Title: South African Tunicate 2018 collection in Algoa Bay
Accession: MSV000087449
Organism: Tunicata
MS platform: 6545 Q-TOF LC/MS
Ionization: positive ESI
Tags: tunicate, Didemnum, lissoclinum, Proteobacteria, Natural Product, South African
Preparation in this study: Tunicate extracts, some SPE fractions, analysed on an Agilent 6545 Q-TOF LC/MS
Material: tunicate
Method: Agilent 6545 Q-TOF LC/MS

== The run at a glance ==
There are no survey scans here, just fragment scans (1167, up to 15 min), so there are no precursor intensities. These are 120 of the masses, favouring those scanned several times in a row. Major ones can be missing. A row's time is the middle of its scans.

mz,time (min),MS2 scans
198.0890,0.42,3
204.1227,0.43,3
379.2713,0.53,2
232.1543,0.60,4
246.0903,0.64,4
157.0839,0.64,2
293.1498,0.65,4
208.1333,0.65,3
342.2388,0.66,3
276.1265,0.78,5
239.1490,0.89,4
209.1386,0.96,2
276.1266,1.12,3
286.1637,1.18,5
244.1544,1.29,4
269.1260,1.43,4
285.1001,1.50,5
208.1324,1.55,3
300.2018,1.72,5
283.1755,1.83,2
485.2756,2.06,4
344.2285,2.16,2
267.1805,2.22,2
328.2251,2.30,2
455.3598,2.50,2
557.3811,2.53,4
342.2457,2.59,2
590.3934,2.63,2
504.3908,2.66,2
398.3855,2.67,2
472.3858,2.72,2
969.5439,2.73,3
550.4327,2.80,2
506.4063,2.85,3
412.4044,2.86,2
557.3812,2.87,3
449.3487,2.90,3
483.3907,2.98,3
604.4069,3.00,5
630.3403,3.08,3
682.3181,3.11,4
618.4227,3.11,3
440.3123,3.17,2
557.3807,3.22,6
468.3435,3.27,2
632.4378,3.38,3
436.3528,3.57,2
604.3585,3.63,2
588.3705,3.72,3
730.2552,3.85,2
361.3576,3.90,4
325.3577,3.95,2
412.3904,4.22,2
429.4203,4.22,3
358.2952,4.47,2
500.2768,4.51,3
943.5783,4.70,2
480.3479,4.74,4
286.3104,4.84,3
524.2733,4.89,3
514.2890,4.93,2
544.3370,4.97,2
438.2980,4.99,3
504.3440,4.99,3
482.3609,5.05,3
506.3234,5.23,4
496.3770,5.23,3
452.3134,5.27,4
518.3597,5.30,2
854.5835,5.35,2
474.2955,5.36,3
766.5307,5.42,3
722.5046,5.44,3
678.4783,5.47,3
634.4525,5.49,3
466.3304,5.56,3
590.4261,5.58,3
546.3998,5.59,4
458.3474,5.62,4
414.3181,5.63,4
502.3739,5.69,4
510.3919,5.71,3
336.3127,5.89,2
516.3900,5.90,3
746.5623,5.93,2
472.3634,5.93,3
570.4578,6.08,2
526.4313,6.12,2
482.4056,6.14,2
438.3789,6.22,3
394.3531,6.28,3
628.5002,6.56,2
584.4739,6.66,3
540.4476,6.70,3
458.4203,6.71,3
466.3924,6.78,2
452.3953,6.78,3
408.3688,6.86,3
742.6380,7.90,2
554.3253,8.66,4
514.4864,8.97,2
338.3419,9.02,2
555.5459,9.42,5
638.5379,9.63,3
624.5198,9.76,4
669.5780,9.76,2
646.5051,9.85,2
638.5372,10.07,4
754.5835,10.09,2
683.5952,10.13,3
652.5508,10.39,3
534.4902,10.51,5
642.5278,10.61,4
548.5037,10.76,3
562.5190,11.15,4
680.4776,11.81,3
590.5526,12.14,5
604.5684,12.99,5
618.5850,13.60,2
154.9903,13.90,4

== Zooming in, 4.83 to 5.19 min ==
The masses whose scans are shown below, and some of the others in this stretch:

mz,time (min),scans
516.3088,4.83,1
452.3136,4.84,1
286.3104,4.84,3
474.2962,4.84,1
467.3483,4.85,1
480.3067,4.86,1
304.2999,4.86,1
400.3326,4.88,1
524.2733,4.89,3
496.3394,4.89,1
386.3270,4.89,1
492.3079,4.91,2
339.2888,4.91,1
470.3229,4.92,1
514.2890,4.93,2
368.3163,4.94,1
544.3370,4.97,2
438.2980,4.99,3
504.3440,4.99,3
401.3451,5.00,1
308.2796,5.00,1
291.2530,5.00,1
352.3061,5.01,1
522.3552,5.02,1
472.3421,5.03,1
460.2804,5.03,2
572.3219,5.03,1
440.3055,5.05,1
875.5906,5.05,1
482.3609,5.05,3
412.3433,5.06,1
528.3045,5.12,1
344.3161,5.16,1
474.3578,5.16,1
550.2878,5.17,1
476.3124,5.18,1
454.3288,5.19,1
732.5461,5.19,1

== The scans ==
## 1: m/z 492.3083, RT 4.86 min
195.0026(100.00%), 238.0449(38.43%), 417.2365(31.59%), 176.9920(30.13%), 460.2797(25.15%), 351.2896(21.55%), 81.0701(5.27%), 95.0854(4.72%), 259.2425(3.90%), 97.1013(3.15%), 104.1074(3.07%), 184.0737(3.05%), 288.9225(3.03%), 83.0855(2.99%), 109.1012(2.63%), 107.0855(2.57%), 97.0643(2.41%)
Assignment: Losses from the precursor: C2H8NO4P to 351.2896. Low-mass fragments fit 81.0701 C6H9+. Formula: undetermined. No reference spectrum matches.

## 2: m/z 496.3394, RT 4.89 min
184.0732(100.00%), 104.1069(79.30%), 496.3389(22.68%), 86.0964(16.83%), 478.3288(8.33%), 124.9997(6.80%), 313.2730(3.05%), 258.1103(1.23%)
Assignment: LPC 16:0, C24H50NO7P, [M+H]+; lysophosphatidylcholine by its class-specific fragments. The spectrum gives chain length, not branching or attachment site.
Assigned peaks:
- 496.3389 precursor
- 478.3288 C24H49NO6P+ loss of H2O
- 184.0732 C5H15NO4P+
- 124.9997 C2H6O4P+
- 104.1069 C5H14NO+
- 86.0964 C5H12N+

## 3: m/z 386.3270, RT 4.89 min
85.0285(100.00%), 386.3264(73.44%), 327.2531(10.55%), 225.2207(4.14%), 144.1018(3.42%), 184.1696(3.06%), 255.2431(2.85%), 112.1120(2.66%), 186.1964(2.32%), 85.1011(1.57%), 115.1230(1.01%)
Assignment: Lipid: CAR 15:0 (C22H43NO4, [M+H]+). The spectrum gives chain length, not branching or attachment site.
Assigned peaks:
- 386.3264 precursor
- 327.2531 C19H35O4+ loss of C3H9N
- 225.2207 C15H29O+
- 85.0285 C4H5O2+

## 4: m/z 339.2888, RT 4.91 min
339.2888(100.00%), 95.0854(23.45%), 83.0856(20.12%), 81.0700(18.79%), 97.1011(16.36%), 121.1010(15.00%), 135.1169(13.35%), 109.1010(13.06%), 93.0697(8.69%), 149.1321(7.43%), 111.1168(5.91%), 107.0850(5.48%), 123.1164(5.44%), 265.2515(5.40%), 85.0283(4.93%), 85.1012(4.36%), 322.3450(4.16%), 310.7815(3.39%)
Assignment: Composition C21H39O3+; not identified further. Class: Glycerolipids.
Assigned peaks:
- 339.2888 precursor
- 265.2515 C18H33O+ loss of C3H6O2
- 149.1321 C11H17+
- 135.1169 C10H15+
- 123.1164 C9H15+
- 121.1010 C9H13+
- 111.1168 C8H15+
- 109.1010 C8H13+
- 107.0850 C8H11+
- 97.1011 C7H13+
- 95.0854 C7H11+
- 93.0697 C7H9+
- 85.1012 C6H13+
- 85.0283 C4H5O2+
- 83.0856 C6H11+
- 81.0700 C6H9+

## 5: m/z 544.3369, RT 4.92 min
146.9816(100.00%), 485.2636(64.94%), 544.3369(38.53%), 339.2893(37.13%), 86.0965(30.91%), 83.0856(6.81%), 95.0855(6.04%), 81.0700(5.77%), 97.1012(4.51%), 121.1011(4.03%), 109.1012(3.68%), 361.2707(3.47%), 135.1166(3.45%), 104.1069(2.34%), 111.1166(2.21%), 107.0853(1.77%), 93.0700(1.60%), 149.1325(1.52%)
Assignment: Likely formula C26H52NO7P ([M+Na]+, ion C26H52NNaO7P+). Class: Glycerophospholipids.
Assigned peaks:
- 544.3369 precursor
- 485.2636 C23H43NaO7P+ loss of C3H9N
- 339.2893 C21H39O3+
- 146.9816 C2H5NaO4P+
- 121.1011 C9H13+
- 97.1012 C7H13+
- 95.0855 C7H11+
- 86.0965 C5H12N+
- 83.0856 C6H11+
- 81.0700 C6H9+

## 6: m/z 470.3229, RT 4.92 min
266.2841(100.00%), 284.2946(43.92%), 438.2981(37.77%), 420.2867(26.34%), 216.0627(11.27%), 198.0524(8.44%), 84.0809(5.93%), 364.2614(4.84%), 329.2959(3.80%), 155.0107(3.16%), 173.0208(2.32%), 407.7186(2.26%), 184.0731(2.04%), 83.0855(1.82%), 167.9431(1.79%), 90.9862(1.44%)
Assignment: Tentative composition C27H45NNaO4+. This ion alone may not settle the call.
Assigned peaks:
- 438.2981 C26H41NNaO3+ loss of CH4O
- 284.2946 C18H38NO+
- 266.2841 C18H36N+
- 216.0627 C10H11NNaO3+
- 198.0524 C10H9NNaO2+
- 84.0809 C5H10N+

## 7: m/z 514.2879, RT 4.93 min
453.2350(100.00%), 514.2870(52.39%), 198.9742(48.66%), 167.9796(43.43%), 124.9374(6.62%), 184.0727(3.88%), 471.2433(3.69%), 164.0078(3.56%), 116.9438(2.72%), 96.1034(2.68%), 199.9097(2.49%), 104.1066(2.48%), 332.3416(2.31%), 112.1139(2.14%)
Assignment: Ranked ion formulas (unconfirmed): C24H46NNaO7P+, score 0.09. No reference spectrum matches.

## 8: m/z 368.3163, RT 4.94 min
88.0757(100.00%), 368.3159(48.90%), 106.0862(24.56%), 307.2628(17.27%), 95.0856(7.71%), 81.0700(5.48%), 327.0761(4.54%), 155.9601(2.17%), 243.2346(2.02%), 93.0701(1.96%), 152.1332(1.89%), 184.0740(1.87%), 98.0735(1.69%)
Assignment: [M+H]+ of FA 18:2 amide of diethanolamine, C22H41NO3.
Assigned peaks:
- 368.3159 precursor
- 307.2628 C20H35O2+ loss of C2H7NO
- 106.0862 C4H12NO2+
- 95.0856 C7H11+
- 88.0757 C4H10NO+
- 81.0700 C6H9+

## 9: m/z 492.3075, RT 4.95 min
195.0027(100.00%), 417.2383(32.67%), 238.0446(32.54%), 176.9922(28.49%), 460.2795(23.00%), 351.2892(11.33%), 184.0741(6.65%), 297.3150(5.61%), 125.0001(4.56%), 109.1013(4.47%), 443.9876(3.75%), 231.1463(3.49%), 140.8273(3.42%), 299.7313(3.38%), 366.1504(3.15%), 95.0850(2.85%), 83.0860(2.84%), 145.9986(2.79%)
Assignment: Tentative composition C24H47NO7P+. The call may need more than this one scan. Some main peaks are unassigned, so the spectrum may be mixed.

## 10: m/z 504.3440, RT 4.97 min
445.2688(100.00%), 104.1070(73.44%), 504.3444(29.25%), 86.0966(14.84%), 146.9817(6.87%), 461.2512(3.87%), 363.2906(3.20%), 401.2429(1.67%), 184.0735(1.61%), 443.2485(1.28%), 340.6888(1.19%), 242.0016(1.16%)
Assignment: Tentatively the lipid LPC O-16:0 (C24H52NO6P, [M+Na]+).
Assigned peaks:
- 504.3444 precursor
- 445.2688 C21H43NaO6P+ loss of C3H9N
- 146.9817 C2H5NaO4P+
- 104.1070 C5H14NO+
- 86.0966 C5H12N+

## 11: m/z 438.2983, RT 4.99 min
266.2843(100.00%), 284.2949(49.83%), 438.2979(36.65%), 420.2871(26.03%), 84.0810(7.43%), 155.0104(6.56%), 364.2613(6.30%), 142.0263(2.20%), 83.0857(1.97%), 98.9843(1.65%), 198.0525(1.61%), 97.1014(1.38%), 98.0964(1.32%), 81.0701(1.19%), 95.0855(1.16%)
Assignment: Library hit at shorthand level: LPE O-16:1 | C21H44NO6P | [M+H]+. The chain is known only by its carbons and double bonds.
Assigned peaks:
- 438.2979 precursor
- 420.2871 C21H43NO5P+ loss of H2O
- 364.2613 C18H39NO4P+ loss of C3H6O2
- 284.2949 C18H38NO+
- 266.2843 C18H36N+
- 198.0525 C5H13NO5P+
- 155.0104 C3H8O5P+
- 142.0263 C2H9NO4P+
- 98.9843 H4O4P+
- 98.0964 C6H12N+
- 97.1014 C7H13+
- 95.0855 C7H11+
- 84.0810 C5H10N+
- 83.0857 C6H11+
- 81.0701 C6H9+

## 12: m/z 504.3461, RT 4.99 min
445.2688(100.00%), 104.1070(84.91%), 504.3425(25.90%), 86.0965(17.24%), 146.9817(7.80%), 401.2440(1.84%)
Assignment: Tentatively the lipid LPC O-16:0 (C24H52NO6P, [M+Na]+).
Assigned peaks:
- 504.3425 precursor
- 445.2688 C21H43NaO6P+ loss of C3H9N
- 146.9817 C2H5NaO4P+
- 104.1070 C5H14NO+
- 86.0965 C5H12N+

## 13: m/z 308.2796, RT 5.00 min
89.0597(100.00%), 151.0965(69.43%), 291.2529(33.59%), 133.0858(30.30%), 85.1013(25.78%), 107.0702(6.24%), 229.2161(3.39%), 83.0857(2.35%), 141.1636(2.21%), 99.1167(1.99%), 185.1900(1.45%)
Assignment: Tentatively 2-[2-(2-decoxyethoxy)ethoxy]ethanol, CCCCCCCCCCOCCOCCOCCO or a related isomer (C16H34O4, [M+NH4]+). Class: Organooxygen compounds.
Assigned peaks:
- 291.2529 C16H35O4+ loss of NH3
- 151.0965 C6H15O4+
- 107.0702 C4H11O3+
- 85.1013 C6H13+

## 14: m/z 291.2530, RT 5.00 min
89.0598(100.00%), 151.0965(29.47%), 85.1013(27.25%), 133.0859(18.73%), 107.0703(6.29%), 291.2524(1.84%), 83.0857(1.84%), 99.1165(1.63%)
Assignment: Elutes with scan 13, and the two masses fit one molecule, C16H34O4, as [M+NH4]+ there and [M+H]+ here. So this ion is probably C16H35O4+.
Assigned peaks:
- 291.2524 precursor
- 151.0965 C6H15O4+
- 107.0703 C4H11O3+
- 85.1013 C6H13+

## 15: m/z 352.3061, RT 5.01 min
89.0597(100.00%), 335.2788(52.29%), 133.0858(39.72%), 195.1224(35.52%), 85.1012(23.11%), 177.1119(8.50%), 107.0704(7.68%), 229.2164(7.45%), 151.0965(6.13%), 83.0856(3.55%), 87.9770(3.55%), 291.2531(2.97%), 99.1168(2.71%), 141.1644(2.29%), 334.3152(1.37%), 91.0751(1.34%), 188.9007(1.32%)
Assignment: Likely formula C18H38O5 ([M+NH4]+, ion C18H42NO5+). Class: Organooxygen compounds.
Assigned peaks:
- 335.2788 C18H39O5+ loss of NH3
- 195.1224 C8H19O5+
- 151.0965 C6H15O4+
- 107.0704 C4H11O3+
- 85.1012 C6H13+
Ranked candidates for C18H38O5 [M+NH4]+:
- 2-[2-[2-(2-decoxyethoxy)ethoxy]ethoxy]ethanol, CCCCCCCCCCOCCOCCOCCOCCO: 0.37
- 2-[2-[2-[2-(8-methylnonoxy)ethoxy]ethoxy]ethoxy]ethanol, CC(C)CCCCCCCOCCOCCOCCOCCO: 0.05
- other: 0.58

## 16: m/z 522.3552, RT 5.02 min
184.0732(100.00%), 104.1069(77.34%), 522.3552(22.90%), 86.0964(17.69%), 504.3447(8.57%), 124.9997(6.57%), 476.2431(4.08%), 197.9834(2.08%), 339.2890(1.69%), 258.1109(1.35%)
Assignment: Comes out with scan 5, and together they fit one molecule, C26H52NO7P, as [M+Na]+ there and [M+H]+ here. [M+H]+ of LPC 18:1, C26H52NO7P (rule-based lipid annotation).
Assigned peaks:
- 522.3552 precursor
- 504.3447 C26H51NO6P+ loss of H2O
- 184.0732 C5H15NO4P+
- 124.9997 C2H6O4P+
- 104.1069 C5H14NO+
- 86.0964 C5H12N+

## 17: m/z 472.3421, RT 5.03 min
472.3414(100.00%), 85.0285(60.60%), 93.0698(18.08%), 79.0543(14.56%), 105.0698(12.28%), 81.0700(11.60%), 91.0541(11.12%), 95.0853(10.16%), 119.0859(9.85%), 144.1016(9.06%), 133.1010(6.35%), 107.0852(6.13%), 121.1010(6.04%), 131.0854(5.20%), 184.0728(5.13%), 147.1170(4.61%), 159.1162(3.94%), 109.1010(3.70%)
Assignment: [M]+ of C29H46NO4. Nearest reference: CAR 22:6; the fit is partial.
Assigned peaks:
- 472.3414 precursor
- 144.1016 C7H14NO2+
- 131.0854 C10H11+
- 107.0852 C8H11+
- 95.0853 C7H11+
- 93.0698 C7H9+
- 91.0541 C7H7+
- 85.0285 C4H5O2+
- 81.0700 C6H9+
- 79.0543 C6H7+

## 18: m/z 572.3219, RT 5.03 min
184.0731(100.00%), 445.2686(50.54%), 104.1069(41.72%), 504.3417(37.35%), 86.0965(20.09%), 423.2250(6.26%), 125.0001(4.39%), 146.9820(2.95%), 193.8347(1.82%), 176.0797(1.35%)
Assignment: Low-mass fragments fit 104.1069 C5H14NO+, 86.0965 C5H12N+. Formula: undetermined. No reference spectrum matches.

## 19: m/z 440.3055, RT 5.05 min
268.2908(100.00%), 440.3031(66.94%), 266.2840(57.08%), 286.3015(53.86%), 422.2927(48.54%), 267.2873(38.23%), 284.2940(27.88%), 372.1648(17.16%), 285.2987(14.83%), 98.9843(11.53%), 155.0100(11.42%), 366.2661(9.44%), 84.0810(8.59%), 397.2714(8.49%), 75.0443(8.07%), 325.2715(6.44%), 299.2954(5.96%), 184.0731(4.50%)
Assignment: Tentative composition C21H45NO6P+. The selected precursor is its M+2 isotope peak.

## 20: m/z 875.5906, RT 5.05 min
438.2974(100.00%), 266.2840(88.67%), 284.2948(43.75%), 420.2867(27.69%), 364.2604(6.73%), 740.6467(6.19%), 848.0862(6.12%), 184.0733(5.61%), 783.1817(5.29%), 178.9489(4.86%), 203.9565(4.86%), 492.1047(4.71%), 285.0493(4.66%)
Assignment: Elutes with scan 11, and together they fit one molecule, C21H44NO6P, as [M+H]+ there and [2M+H]+ here. The ion is then C42H89N2O12P2+.
Assigned peaks:
- 438.2974 C21H45NO6P+
- 420.2867 C21H43NO5P+
- 364.2604 C18H39NO4P+
- 284.2948 C18H38NO+
- 266.2840 C18H36N+
- 184.0733 C5H15NO4P+
- 178.9489 C2N2O6P+

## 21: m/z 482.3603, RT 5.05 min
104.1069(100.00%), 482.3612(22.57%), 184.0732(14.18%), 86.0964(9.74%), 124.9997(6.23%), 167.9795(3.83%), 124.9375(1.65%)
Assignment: Comes out with scan 10, and the two masses fit one molecule, C24H52NO6P, as [M+Na]+ there and [M+H]+ here. Probably LPC O-16:0, C24H52NO6P, as [M+H]+.
Assigned peaks:
- 482.3612 precursor
- 184.0732 C5H15NO4P+
- 124.9997 C2H6O4P+
- 104.1069 C5H14NO+
- 86.0964 C5H12N+

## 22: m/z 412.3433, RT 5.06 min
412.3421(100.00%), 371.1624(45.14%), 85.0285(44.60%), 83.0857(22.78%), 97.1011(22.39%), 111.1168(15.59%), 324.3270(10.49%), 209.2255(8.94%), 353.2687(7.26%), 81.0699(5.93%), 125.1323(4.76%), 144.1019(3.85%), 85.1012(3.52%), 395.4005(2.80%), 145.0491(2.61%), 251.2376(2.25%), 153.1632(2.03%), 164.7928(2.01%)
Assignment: Fragments are those of a acylcarnitine. Mass fits CAR 17:1, C24H45NO4, as [M+H]+. Double-bond position and branching are not determined.
Assigned peaks:
- 412.3421 precursor
- 353.2687 C21H37O4+ loss of C3H9N
- 324.3270 C21H42NO+ loss of C3H4O3
- 251.2376 C17H31O+
- 209.2255 C15H29+
- 153.1632 C11H21+
- 145.0491 C6H9O4+
- 144.1019 C7H14NO2+
- 125.1323 C9H17+
- 111.1168 C8H15+
- 97.1011 C7H13+
- 85.1012 C6H13+
- 85.0285 C4H5O2+
- 83.0857 C6H11+
- 81.0699 C6H9+

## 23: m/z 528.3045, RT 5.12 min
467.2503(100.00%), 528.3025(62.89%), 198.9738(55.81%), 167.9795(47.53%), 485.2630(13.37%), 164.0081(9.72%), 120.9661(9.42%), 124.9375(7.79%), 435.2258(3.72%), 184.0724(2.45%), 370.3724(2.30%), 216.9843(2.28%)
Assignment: Tentative composition C25H48NNaO7P+. A better scan would help confirm this.

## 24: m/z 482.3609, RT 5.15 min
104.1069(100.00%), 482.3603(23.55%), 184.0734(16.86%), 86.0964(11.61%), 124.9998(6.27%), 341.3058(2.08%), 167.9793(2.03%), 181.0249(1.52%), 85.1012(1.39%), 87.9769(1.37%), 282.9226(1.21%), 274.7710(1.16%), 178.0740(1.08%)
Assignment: Elutes with scan 10, and the two masses fit one molecule, C24H52NO6P, as [M+Na]+ there and [M+H]+ here. Probably LPC O-16:0, C24H52NO6P, as [M+H]+.
Assigned peaks:
- 482.3603 precursor
- 184.0734 C5H15NO4P+
- 124.9998 C2H6O4P+
- 104.1069 C5H14NO+
- 86.0964 C5H12N+

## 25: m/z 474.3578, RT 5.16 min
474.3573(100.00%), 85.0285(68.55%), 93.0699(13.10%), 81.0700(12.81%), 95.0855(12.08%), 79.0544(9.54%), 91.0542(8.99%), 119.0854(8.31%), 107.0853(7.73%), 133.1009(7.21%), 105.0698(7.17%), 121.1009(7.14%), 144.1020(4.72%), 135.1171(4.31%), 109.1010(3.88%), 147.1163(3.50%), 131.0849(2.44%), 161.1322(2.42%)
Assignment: Composition C29H48NO4+; not identified further.
Assigned peaks:
- 474.3573 precursor
- 147.1163 C11H15+
- 144.1020 C7H14NO2+
- 135.1171 C10H15+
- 133.1009 C10H13+
- 121.1009 C9H13+
- 119.0854 C9H11+
- 109.1010 C8H13+
- 107.0853 C8H11+
- 105.0698 C8H9+
- 95.0855 C7H11+
- 93.0699 C7H9+
- 91.0542 C7H7+
- 85.0285 C4H5O2+
- 81.0700 C6H9+
- 79.0544 C6H7+

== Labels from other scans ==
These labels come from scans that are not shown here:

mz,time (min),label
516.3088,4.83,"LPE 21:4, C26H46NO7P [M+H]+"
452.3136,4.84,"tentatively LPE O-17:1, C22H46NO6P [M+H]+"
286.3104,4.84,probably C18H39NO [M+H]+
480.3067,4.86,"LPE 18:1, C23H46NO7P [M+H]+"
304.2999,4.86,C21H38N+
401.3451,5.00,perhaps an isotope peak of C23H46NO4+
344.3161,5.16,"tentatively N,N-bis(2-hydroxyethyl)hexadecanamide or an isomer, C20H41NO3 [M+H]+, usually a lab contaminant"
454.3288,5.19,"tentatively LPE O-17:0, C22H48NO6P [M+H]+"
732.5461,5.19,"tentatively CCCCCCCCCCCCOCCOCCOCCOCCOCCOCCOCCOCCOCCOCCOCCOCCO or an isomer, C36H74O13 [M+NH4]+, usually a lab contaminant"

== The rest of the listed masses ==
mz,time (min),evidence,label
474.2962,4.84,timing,probably [M+Na]+ of the molecule that gives 452.3136 (tentatively LPE O-17:1)
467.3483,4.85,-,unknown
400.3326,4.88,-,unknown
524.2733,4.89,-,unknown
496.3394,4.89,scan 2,"LPC 16:0, C24H50NO7P [M+H]+"
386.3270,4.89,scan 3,"CAR 15:0, C22H43NO4 [M+H]+"
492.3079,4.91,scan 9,tentatively C24H47NO7P+ (the spectrum may be mixed)
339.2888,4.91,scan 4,C21H39O3+
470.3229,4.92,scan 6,tentatively C27H45NNaO4+
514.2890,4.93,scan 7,unknown
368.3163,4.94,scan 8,"FA 18:2 amide of diethanolamine, C22H41NO3 [M+H]+, usually a lab contaminant"
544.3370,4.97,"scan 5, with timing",probably [M+Na]+ of the molecule that gives 522.3552 (LPC 18:1)
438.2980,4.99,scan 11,"putatively LPE O-16:1, C21H44NO6P [M+H]+"
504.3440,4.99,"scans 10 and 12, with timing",probably [M+Na]+ of the molecule that gives 482.3609 (likely LPC O-16:0)
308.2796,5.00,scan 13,"tentatively 2-[2-(2-decoxyethoxy)ethoxy]ethanol or an isomer, C16H34O4 [M+NH4]+, usually a lab contaminant"
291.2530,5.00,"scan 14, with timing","probably [M+H]+ of the molecule that gives 308.2796 (tentatively 2-[2-(2-decoxyethoxy)ethoxy]ethanol or an isomer), usually a lab contaminant"
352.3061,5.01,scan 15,probably C18H38O5 [M+NH4]+
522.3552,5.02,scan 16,"LPC 18:1, C26H52NO7P [M+H]+"
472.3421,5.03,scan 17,"tentatively CAR 22:6 or an isomer, C29H46NO4 [M]+"
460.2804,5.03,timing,probably [M+Na]+ of the molecule that gives 438.2980 (putatively LPE O-16:1)
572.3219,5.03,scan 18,unknown
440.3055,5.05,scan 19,perhaps an isotope peak of C21H45NO6P+
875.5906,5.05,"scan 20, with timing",probably [2M+H]+ of the molecule that gives 438.2980 (putatively LPE O-16:1)
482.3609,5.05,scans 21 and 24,"likely LPC O-16:0, C24H52NO6P [M+H]+"
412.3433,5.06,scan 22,"CAR 17:1, C24H45NO4 [M+H]+"
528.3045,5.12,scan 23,tentatively C25H48NNaO7P+
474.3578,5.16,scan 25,C29H48NO4+
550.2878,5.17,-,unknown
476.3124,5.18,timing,probably [M+Na]+ of the molecule that gives 454.3288 (tentatively LPE O-17:0)

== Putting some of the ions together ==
- At 4.84 min, 2 masses probably come from one molecule, tentatively LPE O-17:1 (C22H46NO6P): 452.3136 [M+H]+ and 474.2962 [M+Na]+.
- At 4.99 min, 3 masses probably come from one molecule, putatively LPE O-16:1 (C21H44NO6P): 438.2980 [M+H]+, 460.2804 [M+Na]+ and 875.5906 [2M+H]+.
- At 5.00 min, 2 masses probably come from one molecule, tentatively 2-[2-(2-decoxyethoxy)ethoxy]ethanol or an isomer (C16H34O4), usually a lab contaminant: 308.2796 [M+NH4]+ and 291.2530 [M+H]+.
- At 5.02 min, 2 masses probably come from one molecule, LPC 18:1 (C26H52NO7P): 522.3552 [M+H]+ and 544.3370 [M+Na]+.
- At 5.05 min, 2 masses probably come from one molecule, likely LPC O-16:0 (C24H52NO6P): 482.3609 [M+H]+ and 504.3440 [M+Na]+.
- At 5.19 min, 2 masses probably come from one molecule, tentatively LPE O-17:0 (C22H48NO6P): 454.3288 [M+H]+ and 476.3124 [M+Na]+.